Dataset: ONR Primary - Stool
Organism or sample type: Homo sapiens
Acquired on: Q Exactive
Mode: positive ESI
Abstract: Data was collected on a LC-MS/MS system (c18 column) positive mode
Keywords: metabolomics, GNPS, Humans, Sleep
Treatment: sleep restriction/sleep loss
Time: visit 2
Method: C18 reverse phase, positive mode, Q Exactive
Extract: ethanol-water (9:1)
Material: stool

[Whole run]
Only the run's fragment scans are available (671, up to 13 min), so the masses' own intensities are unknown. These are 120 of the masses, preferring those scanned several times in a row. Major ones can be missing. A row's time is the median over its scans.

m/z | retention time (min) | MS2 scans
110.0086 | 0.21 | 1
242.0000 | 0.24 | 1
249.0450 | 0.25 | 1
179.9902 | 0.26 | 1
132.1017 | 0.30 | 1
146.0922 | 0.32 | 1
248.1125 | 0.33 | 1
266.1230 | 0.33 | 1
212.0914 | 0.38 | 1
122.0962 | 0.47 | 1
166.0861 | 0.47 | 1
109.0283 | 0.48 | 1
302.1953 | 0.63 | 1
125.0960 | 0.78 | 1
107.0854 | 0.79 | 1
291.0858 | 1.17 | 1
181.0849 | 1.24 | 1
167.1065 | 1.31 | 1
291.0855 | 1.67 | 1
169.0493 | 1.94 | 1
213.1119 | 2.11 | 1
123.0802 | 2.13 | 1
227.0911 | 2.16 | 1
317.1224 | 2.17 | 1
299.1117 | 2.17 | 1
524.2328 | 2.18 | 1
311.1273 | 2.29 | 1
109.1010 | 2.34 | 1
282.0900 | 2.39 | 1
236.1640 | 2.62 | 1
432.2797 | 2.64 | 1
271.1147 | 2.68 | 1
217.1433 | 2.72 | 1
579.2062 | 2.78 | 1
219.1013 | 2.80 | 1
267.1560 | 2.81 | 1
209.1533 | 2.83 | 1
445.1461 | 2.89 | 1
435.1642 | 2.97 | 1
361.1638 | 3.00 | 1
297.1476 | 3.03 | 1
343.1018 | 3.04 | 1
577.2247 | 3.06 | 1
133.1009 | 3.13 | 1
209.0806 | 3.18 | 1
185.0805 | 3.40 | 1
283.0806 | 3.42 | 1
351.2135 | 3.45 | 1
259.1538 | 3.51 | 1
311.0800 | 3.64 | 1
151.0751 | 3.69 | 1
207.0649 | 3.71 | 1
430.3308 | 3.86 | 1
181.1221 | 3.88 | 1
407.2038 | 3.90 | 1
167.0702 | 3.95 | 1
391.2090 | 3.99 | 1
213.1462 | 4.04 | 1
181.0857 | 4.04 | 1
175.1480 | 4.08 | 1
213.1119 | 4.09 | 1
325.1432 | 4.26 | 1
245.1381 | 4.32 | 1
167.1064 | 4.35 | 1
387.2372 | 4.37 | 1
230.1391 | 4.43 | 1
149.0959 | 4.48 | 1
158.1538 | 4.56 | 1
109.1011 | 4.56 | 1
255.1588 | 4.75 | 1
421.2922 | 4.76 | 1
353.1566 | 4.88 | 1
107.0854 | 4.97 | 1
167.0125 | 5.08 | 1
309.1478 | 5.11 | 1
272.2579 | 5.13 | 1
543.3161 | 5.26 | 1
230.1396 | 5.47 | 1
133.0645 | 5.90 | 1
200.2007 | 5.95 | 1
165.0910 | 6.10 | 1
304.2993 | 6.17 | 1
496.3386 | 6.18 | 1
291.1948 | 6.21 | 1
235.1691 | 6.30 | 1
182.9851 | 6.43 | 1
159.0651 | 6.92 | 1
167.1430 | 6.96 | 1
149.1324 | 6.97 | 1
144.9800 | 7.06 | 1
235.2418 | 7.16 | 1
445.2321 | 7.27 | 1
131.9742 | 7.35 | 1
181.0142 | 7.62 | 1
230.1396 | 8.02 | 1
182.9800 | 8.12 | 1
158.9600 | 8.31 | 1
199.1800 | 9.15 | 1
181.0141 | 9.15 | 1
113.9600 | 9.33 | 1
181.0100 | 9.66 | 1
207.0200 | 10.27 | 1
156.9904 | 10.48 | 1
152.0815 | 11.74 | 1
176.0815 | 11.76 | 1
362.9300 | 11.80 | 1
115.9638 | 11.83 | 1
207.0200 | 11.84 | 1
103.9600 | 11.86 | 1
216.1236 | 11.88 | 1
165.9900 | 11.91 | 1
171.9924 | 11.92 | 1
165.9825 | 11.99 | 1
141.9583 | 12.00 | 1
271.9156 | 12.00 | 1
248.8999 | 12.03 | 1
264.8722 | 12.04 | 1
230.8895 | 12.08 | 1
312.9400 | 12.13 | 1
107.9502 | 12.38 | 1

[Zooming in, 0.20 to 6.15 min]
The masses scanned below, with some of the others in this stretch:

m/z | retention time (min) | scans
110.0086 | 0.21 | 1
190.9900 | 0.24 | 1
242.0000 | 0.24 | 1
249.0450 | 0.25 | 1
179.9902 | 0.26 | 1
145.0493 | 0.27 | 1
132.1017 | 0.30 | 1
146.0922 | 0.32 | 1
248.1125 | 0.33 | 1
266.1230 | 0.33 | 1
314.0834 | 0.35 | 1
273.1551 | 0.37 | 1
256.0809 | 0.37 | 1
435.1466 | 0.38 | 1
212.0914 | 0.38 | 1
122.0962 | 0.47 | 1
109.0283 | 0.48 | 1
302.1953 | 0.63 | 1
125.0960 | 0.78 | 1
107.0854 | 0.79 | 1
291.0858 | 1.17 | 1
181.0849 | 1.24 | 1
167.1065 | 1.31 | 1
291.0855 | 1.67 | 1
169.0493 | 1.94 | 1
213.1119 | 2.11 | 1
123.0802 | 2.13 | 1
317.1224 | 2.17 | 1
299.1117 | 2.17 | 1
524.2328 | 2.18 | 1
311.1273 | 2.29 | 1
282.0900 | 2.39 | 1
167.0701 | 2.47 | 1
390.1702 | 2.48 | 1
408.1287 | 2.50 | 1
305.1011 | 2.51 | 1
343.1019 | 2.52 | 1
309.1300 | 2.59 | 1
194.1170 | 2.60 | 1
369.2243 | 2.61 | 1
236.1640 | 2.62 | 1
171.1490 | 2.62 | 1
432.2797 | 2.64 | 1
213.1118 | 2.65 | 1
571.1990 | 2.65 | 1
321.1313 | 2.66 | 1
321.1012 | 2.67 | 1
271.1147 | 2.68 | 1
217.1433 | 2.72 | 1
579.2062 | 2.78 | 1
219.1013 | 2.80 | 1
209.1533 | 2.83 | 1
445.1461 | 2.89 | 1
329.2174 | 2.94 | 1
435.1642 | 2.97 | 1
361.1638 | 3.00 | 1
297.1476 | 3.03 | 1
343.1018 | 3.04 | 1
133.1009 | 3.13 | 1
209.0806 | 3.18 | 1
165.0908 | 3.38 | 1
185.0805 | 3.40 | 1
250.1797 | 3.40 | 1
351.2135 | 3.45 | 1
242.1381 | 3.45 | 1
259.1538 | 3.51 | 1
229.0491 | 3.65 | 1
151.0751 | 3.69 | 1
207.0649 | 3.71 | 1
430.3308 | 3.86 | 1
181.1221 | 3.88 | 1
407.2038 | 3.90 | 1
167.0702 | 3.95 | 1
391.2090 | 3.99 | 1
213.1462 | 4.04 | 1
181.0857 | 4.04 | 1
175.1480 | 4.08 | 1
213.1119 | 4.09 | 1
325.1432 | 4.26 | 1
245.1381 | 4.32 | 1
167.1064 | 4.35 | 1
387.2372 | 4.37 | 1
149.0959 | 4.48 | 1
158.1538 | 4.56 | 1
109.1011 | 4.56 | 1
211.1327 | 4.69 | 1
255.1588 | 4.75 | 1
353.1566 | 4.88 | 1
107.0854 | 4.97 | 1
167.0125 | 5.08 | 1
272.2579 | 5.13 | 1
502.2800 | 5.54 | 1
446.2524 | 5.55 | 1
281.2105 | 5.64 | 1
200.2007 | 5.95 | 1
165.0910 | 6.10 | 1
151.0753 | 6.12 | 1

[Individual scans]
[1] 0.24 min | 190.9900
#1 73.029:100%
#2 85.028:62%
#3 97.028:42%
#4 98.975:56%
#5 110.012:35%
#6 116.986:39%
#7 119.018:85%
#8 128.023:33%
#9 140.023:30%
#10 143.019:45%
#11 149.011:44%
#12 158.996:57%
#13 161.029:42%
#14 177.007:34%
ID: No confident match or formula.

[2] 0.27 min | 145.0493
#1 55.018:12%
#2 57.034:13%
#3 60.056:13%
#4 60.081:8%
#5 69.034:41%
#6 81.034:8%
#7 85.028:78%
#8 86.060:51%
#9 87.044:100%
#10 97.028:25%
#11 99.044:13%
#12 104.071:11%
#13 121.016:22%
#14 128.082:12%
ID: The ion is C6H9O4+. (p = 1.00).
Peak assignments: 55.018 = C3H3O+ (C3H6O3 lost); 57.034 = C3H5O+ (C3H4O3 lost); 69.034 = C4H5O+ (C2H4O3 lost); 81.034 = C5H5O+ (CH2O2 + H2O lost); 85.028 = C4H5O2+ (C2H4O2 lost); 87.044 = C4H7O2+ (C2H2O2 lost); 97.028 = C5H5O2+ (CH4O2 lost); 99.044 = C5H7O2+ (CH2O2 lost)

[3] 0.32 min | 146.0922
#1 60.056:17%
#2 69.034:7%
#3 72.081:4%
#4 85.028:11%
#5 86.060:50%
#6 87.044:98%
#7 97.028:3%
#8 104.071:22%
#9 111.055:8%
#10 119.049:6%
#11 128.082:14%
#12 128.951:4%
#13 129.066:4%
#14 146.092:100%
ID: [M+H]+ of 4-guanidinobutanoic acid (C5H11N3O2); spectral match. C(=O)(O)CCCN=C(N)N. (Organic acids and derivatives / Carboxylic acids and derivatives).
Peak assignments: 69.034 = C4H5O+ (CH7N3O lost); 86.060 = C4H8NO+ (CH4N2O lost); 87.044 = C4H7O2+ from *CCCC(=O)O; 104.071 = C4H10NO2+ (CH2N2 lost); 111.055 = C5H7N2O+ (H2O + NH3 lost); 128.082 = C5H10N3O+ (H2O lost); 129.066 = C5H9N2O2+ (NH3 lost); 146.092 = C5H12N3O2+ (precursor)

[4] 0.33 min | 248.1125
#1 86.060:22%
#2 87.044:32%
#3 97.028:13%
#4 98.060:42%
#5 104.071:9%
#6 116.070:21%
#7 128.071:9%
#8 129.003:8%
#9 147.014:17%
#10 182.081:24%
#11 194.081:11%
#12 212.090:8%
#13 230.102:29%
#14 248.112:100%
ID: The ion is C10H18NO6+. (p = 1.00). Class: Carboxylic acids and derivatives.
Peak assignments: 86.060 = C4H8NO+; 87.044 = C4H7O2+; 97.028 = C5H5O2+; 98.060 = C5H8NO+; 104.071 = C4H10NO2+; 116.070 = C5H10NO2+; 128.071 = C6H10NO2+; 182.081 = C9H12NO3+; 194.081 = C10H12NO3+ (3 H2O lost); 230.102 = C10H16NO5+ (H2O lost); 248.112 = C10H18NO6+ (precursor)

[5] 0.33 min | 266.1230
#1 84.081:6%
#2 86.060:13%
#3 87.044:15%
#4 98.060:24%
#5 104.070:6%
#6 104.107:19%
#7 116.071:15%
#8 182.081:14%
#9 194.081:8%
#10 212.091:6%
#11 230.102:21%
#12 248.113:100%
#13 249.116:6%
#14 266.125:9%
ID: C10H20NO7+; most likely C10H19NO7 as [M+H]+. No structure assigned. (p = 0.98). Class: Carboxylic acids and derivatives.
Structure candidates for C10H19NO7 [M+H]+, most likely first: 1-[(3-carboxypropyl)amino]-1-deoxy-fructofuranose, O=C(O)CCCNCC1(O)OC(CO)C(O)C1O, p=30%; O=C(O)CCCNCC1(O)OCC(O)C(O)C1O, p=9%; O=C(O)CCCNC1C(O)OC(CO)C(O)C1O, p=6%; O=C(O)CCCNCC(=O)C(O)C(O)C(O)CO, p=4%; O=C(O)CCCNCC1OC(O)(CO)C(O)C1O, p=3%; not listed, p=48%
Peak assignments: 84.081 = C5H10N+; 86.060 = C4H8NO+; 87.044 = C4H7O2+; 98.060 = C5H8NO+; 104.070 = C4H10NO2+; 104.107 = C5H14NO+; 116.071 = C5H10NO2+; 182.081 = C9H12NO3+; 194.081 = C10H12NO3+; 212.091 = C10H14NO4+ (3 H2O lost); 230.102 = C10H16NO5+ (2 H2O lost); 248.113 = C10H18NO6+ (H2O lost); 266.125 = C10H20NO7+ (precursor)

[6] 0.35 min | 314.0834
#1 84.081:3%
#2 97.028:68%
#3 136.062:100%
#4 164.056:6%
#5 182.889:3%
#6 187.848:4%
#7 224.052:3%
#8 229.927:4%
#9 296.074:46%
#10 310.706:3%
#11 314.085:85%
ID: Best ion formula, uncertain: C11H17NNaO8+. (p = 0.53).
Peak assignments: 97.028 = C5H5O2+; 296.074 = C11H15NNaO7+ (H2O lost); 314.085 = C11H17NNaO8+ (precursor)

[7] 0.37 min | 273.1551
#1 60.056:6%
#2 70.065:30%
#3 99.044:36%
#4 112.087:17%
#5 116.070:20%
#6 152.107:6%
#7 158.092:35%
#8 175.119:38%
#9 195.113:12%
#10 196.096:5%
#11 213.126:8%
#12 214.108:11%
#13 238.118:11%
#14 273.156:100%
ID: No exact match. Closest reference: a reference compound, CCC=CC(=O)NC(CCCNC(=N)N)C(=O)O ([M+H]+ 257.1608), shifted by +15.9949 (+O). Ion C11H21N4O4+, neutral C11H20N4O4. Probably an extra oxygen (hydroxylated or oxidized form); the site is not known. The scaffold is a hypothesis.
Peak assignments: 70.065 = C4H8N+; 99.044 = C5H7O2+; 112.087 = C5H10N3+; 116.070 = C5H10NO2+; 152.107 = C9H14NO+; 158.092 = C6H12N3O2+; 175.119 = C6H15N4O2+ (C5H6O2 lost); 195.113 = C10H15N2O2+ (CH6N2O2 lost); 214.108 = C10H16NO4+ (CH5N3 lost); 273.156 = C11H21N4O4+ (precursor)

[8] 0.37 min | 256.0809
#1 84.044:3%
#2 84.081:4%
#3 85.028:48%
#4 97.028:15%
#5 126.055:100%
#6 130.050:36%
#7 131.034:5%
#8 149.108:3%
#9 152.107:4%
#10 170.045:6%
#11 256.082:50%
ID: The ion is C11H14NO6+. (p = 0.99). Class: Carboxylic acids and derivatives.
Structure candidates for C11H13NO6 [M+H]+, most likely first: Diroximel, COC(=O)C=CC(=O)OCCN1C(=O)CCC1=O, p=35%; 2-(3-hydroxy-2-methyl-4-oxo-1-pyridinyl)pentanedioic acid, Cc1c(O)c(=O)ccn1C(CCC(=O)O)C(=O)O, p=20%; not listed, p=45%
Peak assignments: 85.028 = C4H5O2+; 97.028 = C5H5O2+; 126.055 = C6H8NO2+; 130.050 = C5H8NO3+; 131.034 = C5H7O4+; 170.045 = C7H8NO4+ (C4H6O2 lost); 256.082 = C11H14NO6+ (precursor)

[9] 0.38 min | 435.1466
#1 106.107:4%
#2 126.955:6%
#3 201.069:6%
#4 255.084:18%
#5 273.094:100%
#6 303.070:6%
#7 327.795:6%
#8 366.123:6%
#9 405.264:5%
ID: The ion is C16H28NaO12+. (p = 0.93).
Peak assignments: 201.069 = C16H9+; 255.084 = C10H16NaO6+; 273.094 = C10H18NaO7+

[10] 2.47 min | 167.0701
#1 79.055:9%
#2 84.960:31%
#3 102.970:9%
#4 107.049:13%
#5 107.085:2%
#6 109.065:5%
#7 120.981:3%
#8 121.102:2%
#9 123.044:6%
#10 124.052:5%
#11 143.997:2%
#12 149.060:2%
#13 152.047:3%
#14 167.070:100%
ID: The ion is C9H11O3+. A better scan would help confirm this.

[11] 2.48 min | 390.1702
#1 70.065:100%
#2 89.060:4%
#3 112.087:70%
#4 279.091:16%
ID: Small ions: 112.087 C5H10N3+, 70.065 C4H8N+. Ranked ion formulas (unconfirmed): C17H24N7O2S+ 0.15.

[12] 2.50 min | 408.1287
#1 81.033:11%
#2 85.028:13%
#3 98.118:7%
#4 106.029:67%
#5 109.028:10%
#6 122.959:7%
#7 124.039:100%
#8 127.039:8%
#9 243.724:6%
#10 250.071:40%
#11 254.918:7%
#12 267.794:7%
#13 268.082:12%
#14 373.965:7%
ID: C19H22NO9+; most likely C19H21NO9 as [M+H]+. No structure assigned. (p = 0.97). Class: Organooxygen compounds.
Structure candidates for C19H21NO9 [M+H]+, most likely first: COc1cc(O)ccc1OC1OC(COC(=O)c2cccnc2)C(O)C(O)C1O (in silico), p=10%; COc1cc(OC2OC(COC(=O)c3cccnc3)C(O)C(O)C2O)ccc1O (in silico), p=4%; not listed, p=86%
Peak assignments: 81.033 = C5H5O+; 85.028 = C4H5O2+; 106.029 = C6H4NO+; 109.028 = C6H5O2+; 124.039 = C6H6NO2+; 127.039 = C6H7O3+; 250.071 = C12H12NO5+; 268.082 = C12H14NO6+

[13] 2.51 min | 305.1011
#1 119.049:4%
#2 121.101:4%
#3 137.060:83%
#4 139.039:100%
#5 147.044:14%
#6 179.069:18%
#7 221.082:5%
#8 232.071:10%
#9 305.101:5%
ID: Tentatively Symplocosidin, COc1cc(C2Oc3cc(O)cc(O)c3CC2O)ccc1O (C16H16O6, [M+H]+). (p = 0.58). Class: Flavonoids.
Structure candidates for C16H16O6 [M+H]+, most likely first: Symplocosidin, COc1cc(C2Oc3cc(O)cc(O)c3CC2O)ccc1O, p=58%; 4'-O-Methylcatechin, COc1ccc(C2Oc3cc(O)cc(O)c3CC2O)cc1O, p=10%; not listed, p=32%
Peak assignments: 119.049 = C8H7O+; 137.060 = C8H9O2+; 139.039 = C7H7O3+; 147.044 = C9H7O2+; 221.082 = C12H13O4+ (C4H4O2 lost); 305.101 = C16H17O6+ (precursor)

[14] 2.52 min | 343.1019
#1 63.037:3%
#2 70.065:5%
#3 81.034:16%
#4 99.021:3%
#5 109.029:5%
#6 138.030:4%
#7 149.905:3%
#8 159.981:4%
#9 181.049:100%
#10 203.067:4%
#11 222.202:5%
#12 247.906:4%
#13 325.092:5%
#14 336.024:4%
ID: [M+H-H2O]+ of C15H20O10; a weak lead is COc1cc(C(=O)OCC2OC(O)C(O)C(O)C2O)cc(OC)c1O or something close to it. (p = 0.54). Class: Tannins. A better scan would help confirm this.
Peak assignments: 81.034 = C5H5O+; 109.029 = C6H5O2+; 181.049 = C9H9O4+; 325.092 = C15H17O8+ (H2O lost)

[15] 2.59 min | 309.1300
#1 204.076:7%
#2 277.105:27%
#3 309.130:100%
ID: Best ion formula, uncertain: C14H22NaO6+. (p = 0.60).
Peak assignments: 204.076 = C10H13NaO3+•; 277.105 = C13H18NaO5+ (CH4O lost); 309.130 = C14H22NaO6+ (precursor)

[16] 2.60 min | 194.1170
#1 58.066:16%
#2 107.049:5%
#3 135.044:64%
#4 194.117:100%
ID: C11H16NO2+; most likely C11H16NO2 as [M]+. No structure assigned. (p = 0.88).
Structure candidates for C11H16NO2 [M]+, most likely first: (4-carboxyphenyl)methyl-trimethylazanium, C[N+](C)(C)Cc1ccc(C(=O)O)cc1, p=54%; (3-carboxyphenyl)methyl-trimethylazanium, C[N+](C)(C)Cc1cccc(C(=O)O)c1, p=6%; not listed, p=40%
Peak assignments: 58.066 = C3H8N+; 107.049 = C7H7O+ (C4H9NO lost); 135.044 = C8H7O2+ (C3H9N lost); 194.117 = C11H16NO2+ (precursor)

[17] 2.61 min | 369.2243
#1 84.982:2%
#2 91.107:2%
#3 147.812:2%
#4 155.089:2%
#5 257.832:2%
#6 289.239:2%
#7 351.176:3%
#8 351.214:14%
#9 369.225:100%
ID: Best ion formula, uncertain: C18H34NaO6+. (p = 0.71).
Peak assignments: 351.214 = C18H32NaO5+ (H2O lost); 369.225 = C18H34NaO6+ (precursor)

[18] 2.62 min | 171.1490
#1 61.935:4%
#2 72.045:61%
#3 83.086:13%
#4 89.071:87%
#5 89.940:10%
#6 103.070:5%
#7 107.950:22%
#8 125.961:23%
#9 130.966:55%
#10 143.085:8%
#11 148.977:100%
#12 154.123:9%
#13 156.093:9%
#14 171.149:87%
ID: Best ion formula, uncertain: C9H19N2O+.

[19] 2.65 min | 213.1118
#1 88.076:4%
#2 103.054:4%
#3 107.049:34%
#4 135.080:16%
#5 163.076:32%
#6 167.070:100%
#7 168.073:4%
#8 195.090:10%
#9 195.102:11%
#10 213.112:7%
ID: Tentatively 4-(3-hydroxypropyl)-2,6-dimethoxyphenol, COc1cc(CCCO)cc(OC)c1O (C11H16O4, [M+H]+). (p = 0.68). Class: Phenols.
Structure candidates for C11H16O4 [M+H]+, most likely first: 4-(3-hydroxypropyl)-2,6-dimethoxyphenol, COc1cc(CCCO)cc(OC)c1O, p=68%; not listed, p=32%
Peak assignments: 107.049 = C7H7O+; 135.080 = C9H11O+ (C2H6O3 lost); 163.076 = C10H11O2+; 167.070 = C9H11O3+ (C2H6O lost); 195.102 = C11H15O3+ (H2O lost); 213.112 = C11H17O4+ (precursor)

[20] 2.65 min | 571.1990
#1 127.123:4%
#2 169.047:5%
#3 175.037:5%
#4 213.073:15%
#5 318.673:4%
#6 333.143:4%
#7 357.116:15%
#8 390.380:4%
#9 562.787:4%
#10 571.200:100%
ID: C24H36NaO14+; most likely C24H36O14 as [M+Na]+. No structure assigned. (p = 0.79).
Peak assignments: 169.047 = C6H10NaO4+; 175.037 = C8H8NaO3+; 213.073 = C8H14NaO5+; 357.116 = C14H22NaO9+; 571.200 = C24H36NaO14+ (precursor)

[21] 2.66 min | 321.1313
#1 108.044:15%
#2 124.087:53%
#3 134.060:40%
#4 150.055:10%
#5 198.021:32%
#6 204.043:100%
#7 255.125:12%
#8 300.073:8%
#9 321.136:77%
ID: Best ion formula, uncertain: C15H22NaO6+. A better scan would help confirm this.

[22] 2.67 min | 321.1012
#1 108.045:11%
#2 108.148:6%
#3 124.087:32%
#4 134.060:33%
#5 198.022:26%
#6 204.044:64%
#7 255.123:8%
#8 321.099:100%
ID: Formula C14H16N4O3S, ion [M+H]+. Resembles N4-Acetylsulfamethazine (n1c(C)cc(C)nc1NS(=O)(=O)c1ccc(N=C(C)O)cc1) but not peak for peak; possibly an isomer.
Peak assignments: 124.087 = C6H10N3+; 134.060 = C8H8NO+; 198.022 = C8H8NO3S+; 204.044 = C6H10N3O3S+; 321.099 = C14H17N4O3S+ (precursor)

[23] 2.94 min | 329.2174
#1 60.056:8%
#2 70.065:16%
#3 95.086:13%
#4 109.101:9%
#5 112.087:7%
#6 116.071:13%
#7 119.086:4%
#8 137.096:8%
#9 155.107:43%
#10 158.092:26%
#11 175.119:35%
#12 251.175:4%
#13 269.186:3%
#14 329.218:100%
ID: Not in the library, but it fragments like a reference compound (CCCC=CC(=O)NC(CCCNC(=N)N)C(=O)O) offset by +58.0419 = +C3H6O. So [M+H]+ of C15H28N4O4. The scaffold is a hypothesis.
Peak assignments: 70.065 = C4H8N+; 112.087 = C5H10N3+; 116.071 = C5H10NO2+; 137.096 = C9H13O+; 155.107 = C9H15O2+; 158.092 = C6H12N3O2+; 175.119 = C6H15N4O2+; 251.175 = C14H23N2O2+ (CH6N2O2 lost); 269.186 = C14H25N2O3+ (CH4N2O lost); 329.218 = C15H29N4O4+ (precursor)

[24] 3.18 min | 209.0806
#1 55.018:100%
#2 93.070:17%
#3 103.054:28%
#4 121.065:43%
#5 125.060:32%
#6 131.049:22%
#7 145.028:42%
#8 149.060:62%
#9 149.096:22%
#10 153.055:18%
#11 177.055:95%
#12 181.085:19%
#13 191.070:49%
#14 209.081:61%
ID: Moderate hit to Sinapaldehyde, COc1cc(C=CC=O)cc(OC)c1O; C11H12O4 as [M+H]+. The formula is firmer than the structure. Compound class: Benzenoids / Phenols.
Peak assignments: 55.018 = C3H3O+; 93.070 = C7H9+; 103.054 = C8H7+; 121.065 = C8H9O+ (C3H4O3 lost); 131.049 = C9H7O+ (C2H6O3 lost); 145.028 = C9H5O2+; 149.060 = C9H9O2+ (C2H4O2 lost); 153.055 = C8H9O3+ (C3H4O lost); 177.055 = C10H9O3+ (CH4O lost); 191.070 = C11H11O3+ (H2O lost); 209.081 = C11H13O4+ (precursor)

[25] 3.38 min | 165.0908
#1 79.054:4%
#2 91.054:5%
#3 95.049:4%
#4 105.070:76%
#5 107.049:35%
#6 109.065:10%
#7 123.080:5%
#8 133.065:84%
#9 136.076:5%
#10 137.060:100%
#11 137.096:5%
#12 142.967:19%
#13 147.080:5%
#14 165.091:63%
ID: [M+H]+ of C10H12O2; probably Isoeugenol, CC=Cc1ccc(O)c(OC)c1 or a near isomer. (p = 0.73). Class: Phenols.
Structure candidates, most likely first: Isoeugenol, CC=Cc1ccc(O)c(OC)c1 as [M+H]+, p=17%; 4-(1-hydroxypropyl)-2-methoxyphenol, CCC(O)c1ccc(O)c(OC)c1 as [M+H-H2O]+, p=9%; 4-[(2S)-2-hydroxypropyl]-2-methoxyphenol, COc1cc(CC(C)O)ccc1O as [M+H-H2O]+, p=5%; 2-methoxy-5-[(E)-prop-1-enyl]phenol, CC=Cc1ccc(OC)c(O)c1 as [M+H]+, p=3%; not listed, p=66%
Peak assignments: 91.054 = C7H7+ (C3H6O2 lost); 105.070 = C8H9+ (C2H4O2 lost); 107.049 = C7H7O+ (C3H6O lost); 109.065 = C7H9O+ (C3H4O lost); 123.080 = C8H11O+ (C2H2O lost); 133.065 = C9H9O+ (CH4O lost); 137.060 = C8H9O2+ (C2H4 lost); 137.096 = C9H13O+ (CO lost); 147.080 = C10H11O+ (H2O lost); 165.091 = C10H13O2+ (precursor)

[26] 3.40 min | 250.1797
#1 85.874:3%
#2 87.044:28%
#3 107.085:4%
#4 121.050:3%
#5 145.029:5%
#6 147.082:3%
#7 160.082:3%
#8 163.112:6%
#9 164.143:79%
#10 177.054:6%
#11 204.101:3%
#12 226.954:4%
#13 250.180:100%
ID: The ion is C15H24NO2+. (p = 0.93).
Peak assignments: 87.044 = C4H7O2+; 107.085 = C8H11+; 163.112 = C11H15O+ (C4H9NO lost); 164.143 = C11H18N+ (C4H6O2 lost); 250.180 = C15H24NO2+ (precursor)

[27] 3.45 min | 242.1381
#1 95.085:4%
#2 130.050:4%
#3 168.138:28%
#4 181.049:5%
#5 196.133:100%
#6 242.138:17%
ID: C12H20NO4+; most likely C12H19NO4 as [M+H]+. No structure assigned. (p = 0.88). Class: Carboxylic acids and derivatives.
Peak assignments: 95.085 = C7H11+; 168.138 = C10H18NO+ (C2H2O3 lost); 196.133 = C11H18NO2+ (CH2O2 lost); 242.138 = C12H20NO4+ (precursor)

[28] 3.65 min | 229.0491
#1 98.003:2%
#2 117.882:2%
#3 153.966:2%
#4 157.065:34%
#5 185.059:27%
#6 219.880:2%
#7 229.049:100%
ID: C13H9O4+; most likely C13H8O4 as [M+H]+. No structure assigned. (p = 0.96).
Structure candidates for C13H8O4 [M+H]+, most likely first: Urolithin, O=c1oc2cc(O)ccc2c2ccc(O)cc12, p=48%; 8,9-dihydroxybenzo[c]chromen-6-one, O=c1oc2ccccc2c2cc(O)c(O)cc12, p=4%; not listed, p=48%
Peak assignments: 157.065 = C11H9O+ (C2O3 lost); 185.059 = C12H9O2+ (CO2 lost); 229.049 = C13H9O4+ (precursor)

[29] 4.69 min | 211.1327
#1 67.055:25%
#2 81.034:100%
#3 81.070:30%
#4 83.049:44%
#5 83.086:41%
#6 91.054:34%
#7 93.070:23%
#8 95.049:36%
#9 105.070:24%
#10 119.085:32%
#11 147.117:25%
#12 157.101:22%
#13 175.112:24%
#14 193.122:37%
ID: Level 3: related to the [M+H-H2O]+ ion of Dodecanedioic acid, O=C(O)CCCCCCCCCCC(=O)O, with -H2 (-2.0157 Da). That gives C12H19O3+. The formula is firmer than the structure.
Peak assignments: 67.055 = C5H7+; 81.034 = C5H5O+; 81.070 = C6H9+; 83.049 = C5H7O+; 83.086 = C6H11+; 91.054 = C7H7+; 93.070 = C7H9+; 95.049 = C6H7O+; 105.070 = C8H9+; 119.085 = C9H11+ (C3H8O3 lost); 147.117 = C11H15+ (CH2O2 + H2O lost); 157.101 = C12H13+ (3 H2O lost)

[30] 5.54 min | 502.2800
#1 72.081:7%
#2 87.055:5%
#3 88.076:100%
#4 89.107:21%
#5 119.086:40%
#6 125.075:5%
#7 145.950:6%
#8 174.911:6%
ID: Small ions: 119.086 C9H11+, 89.107 C4H13N2+, 88.076 C4H10NO+, 72.081 C4H10N+.

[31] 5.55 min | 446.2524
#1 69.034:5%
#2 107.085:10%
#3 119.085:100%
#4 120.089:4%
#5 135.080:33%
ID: C25H36NO6+; most likely C25H32O6 as [M+NH4]+. No structure assigned. (p = 0.90).
Structure candidates for C25H32O6 [M+NH4]+, most likely first: Cc1ccc(C2OC(C(O)CO)C3OC(c4ccc(C)c(C)c4)OC(C)C3O2)cc1C, p=13%; Cc1ccc(C2OC3COC(c4ccc(C(C)C)cc4)OC3C(C(O)CO)O2)cc1C, p=9%; Cc1ccc(C2OCC3OC(c4ccc(C(C)C)cc4)OC(C(O)CO)C3O2)cc1C, p=5%; not listed, p=73%
Peak assignments: 69.034 = C4H5O+; 107.085 = C8H11+; 119.085 = C9H11+; 135.080 = C9H11O+

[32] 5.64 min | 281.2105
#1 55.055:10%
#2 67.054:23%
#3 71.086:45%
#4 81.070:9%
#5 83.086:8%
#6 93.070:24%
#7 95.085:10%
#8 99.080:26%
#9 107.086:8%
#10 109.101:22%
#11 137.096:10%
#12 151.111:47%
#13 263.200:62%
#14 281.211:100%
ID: C17H29O3+; most likely C17H28O3 as [M+H]+. No structure assigned. (p = 0.87).
Structure candidates for C17H28O3 [M+H]+, most likely first: 5-Pentyl-2-furanoctanoic acid, CCCCCc1ccc(CCCCCCCC(=O)O)o1, p=29%; not listed, p=71%
Peak assignments: 55.055 = C4H7+; 67.054 = C5H7+; 71.086 = C5H11+; 81.070 = C6H9+; 83.086 = C6H11+; 93.070 = C7H9+; 95.085 = C7H11+; 99.080 = C6H11O+; 107.086 = C8H11+; 109.101 = C8H13+; 137.096 = C9H13O+; 151.111 = C10H15O+; 263.200 = C17H27O2+ (H2O lost); 281.211 = C17H29O3+ (precursor)

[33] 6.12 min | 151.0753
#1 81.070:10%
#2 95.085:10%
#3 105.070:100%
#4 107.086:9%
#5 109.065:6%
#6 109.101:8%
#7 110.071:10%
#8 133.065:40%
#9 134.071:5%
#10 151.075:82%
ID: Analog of Phenylacetic acid (O=C(O)Cc1ccccc1); mass difference +14.0157, +CH2. Likely C9H10O2, observed as [M+H]+. Probably one more CH2 (methylated form or homolog); the site is not known.
Peak assignments: 81.070 = C6H9+ (C3H2O2 lost); 95.085 = C7H11+ (C2O2 lost); 105.070 = C8H9+ (CH2O2 lost); 107.086 = C8H11+ (CO2 lost); 109.065 = C7H9O+ (C2H2O lost); 133.065 = C9H9O+ (H2O lost); 151.075 = C9H11O2+ (precursor)

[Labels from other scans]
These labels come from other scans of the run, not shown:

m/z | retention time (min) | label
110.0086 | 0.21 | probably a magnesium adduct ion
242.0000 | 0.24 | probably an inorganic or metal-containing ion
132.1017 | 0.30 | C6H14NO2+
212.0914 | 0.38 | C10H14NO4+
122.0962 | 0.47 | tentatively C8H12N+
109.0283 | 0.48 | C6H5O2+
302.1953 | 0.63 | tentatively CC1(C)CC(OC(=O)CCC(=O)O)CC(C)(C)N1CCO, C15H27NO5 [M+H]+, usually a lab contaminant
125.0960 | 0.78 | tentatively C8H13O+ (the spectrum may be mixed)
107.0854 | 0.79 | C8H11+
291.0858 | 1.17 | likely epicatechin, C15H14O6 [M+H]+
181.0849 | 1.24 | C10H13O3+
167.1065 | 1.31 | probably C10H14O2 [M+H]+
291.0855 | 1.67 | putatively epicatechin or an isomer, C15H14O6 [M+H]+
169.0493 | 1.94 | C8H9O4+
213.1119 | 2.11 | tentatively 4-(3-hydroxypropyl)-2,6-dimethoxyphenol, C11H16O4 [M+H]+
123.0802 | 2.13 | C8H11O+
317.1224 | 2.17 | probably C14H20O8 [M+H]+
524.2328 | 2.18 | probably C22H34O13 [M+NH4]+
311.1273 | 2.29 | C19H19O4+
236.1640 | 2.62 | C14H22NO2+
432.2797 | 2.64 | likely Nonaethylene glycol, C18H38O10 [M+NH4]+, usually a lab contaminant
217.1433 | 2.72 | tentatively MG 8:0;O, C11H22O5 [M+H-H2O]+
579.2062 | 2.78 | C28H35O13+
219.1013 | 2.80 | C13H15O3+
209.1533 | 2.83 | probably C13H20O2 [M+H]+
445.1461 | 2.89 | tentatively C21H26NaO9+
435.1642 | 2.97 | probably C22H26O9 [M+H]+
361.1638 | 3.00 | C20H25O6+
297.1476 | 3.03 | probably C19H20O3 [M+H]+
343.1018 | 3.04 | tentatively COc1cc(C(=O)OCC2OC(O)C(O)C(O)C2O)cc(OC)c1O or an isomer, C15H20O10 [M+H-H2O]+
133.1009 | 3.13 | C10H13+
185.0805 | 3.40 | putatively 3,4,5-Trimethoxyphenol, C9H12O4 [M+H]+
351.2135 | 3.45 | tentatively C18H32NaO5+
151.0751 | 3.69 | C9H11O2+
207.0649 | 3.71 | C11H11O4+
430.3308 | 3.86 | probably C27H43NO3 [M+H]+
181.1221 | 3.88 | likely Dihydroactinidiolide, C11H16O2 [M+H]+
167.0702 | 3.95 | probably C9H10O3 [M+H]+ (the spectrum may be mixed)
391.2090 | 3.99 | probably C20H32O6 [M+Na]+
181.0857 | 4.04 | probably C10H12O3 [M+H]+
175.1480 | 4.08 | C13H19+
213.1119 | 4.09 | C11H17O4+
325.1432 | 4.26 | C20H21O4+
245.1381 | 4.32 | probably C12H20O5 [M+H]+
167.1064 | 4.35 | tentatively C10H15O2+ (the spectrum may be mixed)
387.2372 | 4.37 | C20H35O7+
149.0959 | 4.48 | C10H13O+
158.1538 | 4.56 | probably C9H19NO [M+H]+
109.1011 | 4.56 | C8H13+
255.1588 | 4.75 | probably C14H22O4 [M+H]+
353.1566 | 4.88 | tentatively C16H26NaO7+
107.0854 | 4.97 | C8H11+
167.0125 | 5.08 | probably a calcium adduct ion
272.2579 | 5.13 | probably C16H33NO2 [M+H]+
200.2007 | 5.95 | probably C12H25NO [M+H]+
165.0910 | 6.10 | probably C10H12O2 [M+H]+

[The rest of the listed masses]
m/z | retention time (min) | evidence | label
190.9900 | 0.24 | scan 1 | not assigned
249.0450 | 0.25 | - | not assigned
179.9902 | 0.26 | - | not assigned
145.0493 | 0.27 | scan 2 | C6H9O4+
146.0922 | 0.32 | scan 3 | putatively 4-guanidinobutanoic acid, C5H11N3O2 [M+H]+
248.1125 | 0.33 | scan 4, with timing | probably [M+H-H2O]+ of the molecule that gives 266.1230 (C10H19NO7)
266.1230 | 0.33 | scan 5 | probably C10H19NO7 [M+H]+
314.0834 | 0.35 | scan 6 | tentatively C11H17NNaO8+
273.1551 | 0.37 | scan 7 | probably C11H20N4O4 [M+H]+
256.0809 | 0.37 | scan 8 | C11H14NO6+
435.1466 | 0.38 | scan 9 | C16H28NaO12+
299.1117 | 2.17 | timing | probably [M+H-H2O]+ of the molecule that gives 317.1224 (C14H20O8)
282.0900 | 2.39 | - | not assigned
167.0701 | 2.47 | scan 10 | probably C9H11O3+
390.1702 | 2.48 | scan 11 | not assigned
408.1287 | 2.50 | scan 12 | probably C19H21NO9 [M+H]+
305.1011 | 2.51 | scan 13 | tentatively Symplocosidin, C16H16O6 [M+H]+
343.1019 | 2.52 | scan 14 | tentatively COc1cc(C(=O)OCC2OC(O)C(O)C(O)C2O)cc(OC)c1O or an isomer, C15H20O10 [M+H-H2O]+
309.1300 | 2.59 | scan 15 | tentatively C14H22NaO6+
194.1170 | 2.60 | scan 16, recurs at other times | probably C11H16NO2 [M]+ (perhaps background, or a peak's tail)
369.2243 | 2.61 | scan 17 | tentatively C18H34NaO6+
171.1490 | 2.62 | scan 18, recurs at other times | tentatively C9H19N2O+ (perhaps background, or a peak's tail)
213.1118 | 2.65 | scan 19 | tentatively 4-(3-hydroxypropyl)-2,6-dimethoxyphenol, C11H16O4 [M+H]+
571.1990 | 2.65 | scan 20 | probably C24H36O14 [M+Na]+
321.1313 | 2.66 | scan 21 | tentatively C15H22NaO6+
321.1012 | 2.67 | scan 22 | tentatively N4-Acetylsulfamethazine or an isomer, C14H16N4O3S [M+H]+
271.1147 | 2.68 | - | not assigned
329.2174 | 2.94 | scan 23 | probably C15H28N4O4 [M+H]+
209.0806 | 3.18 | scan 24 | tentatively Sinapaldehyde or an isomer, C11H12O4 [M+H]+
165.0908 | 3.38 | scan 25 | likely Isoeugenol or an isomer, C10H12O2 [M+H]+
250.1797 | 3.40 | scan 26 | C15H24NO2+
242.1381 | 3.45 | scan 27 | probably C12H19NO4 [M+H]+
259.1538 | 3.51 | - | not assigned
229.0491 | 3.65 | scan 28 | probably C13H8O4 [M+H]+
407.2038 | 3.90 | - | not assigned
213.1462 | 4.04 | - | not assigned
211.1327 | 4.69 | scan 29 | C12H19O3+
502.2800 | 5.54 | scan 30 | not assigned
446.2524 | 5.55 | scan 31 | probably C25H32O6 [M+NH4]+
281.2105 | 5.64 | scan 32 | probably C17H28O3 [M+H]+
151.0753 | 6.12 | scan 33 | probably C9H10O2 [M+H]+

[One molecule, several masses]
- At 0.33 min, 2 masses probably come from one molecule, C10H19NO7: 266.1230 [M+H]+ and 248.1125 [M+H-H2O]+.
- At 2.17 min, 2 masses probably come from one molecule, C14H20O8: 317.1224 [M+H]+ and 299.1117 [M+H-H2O]+.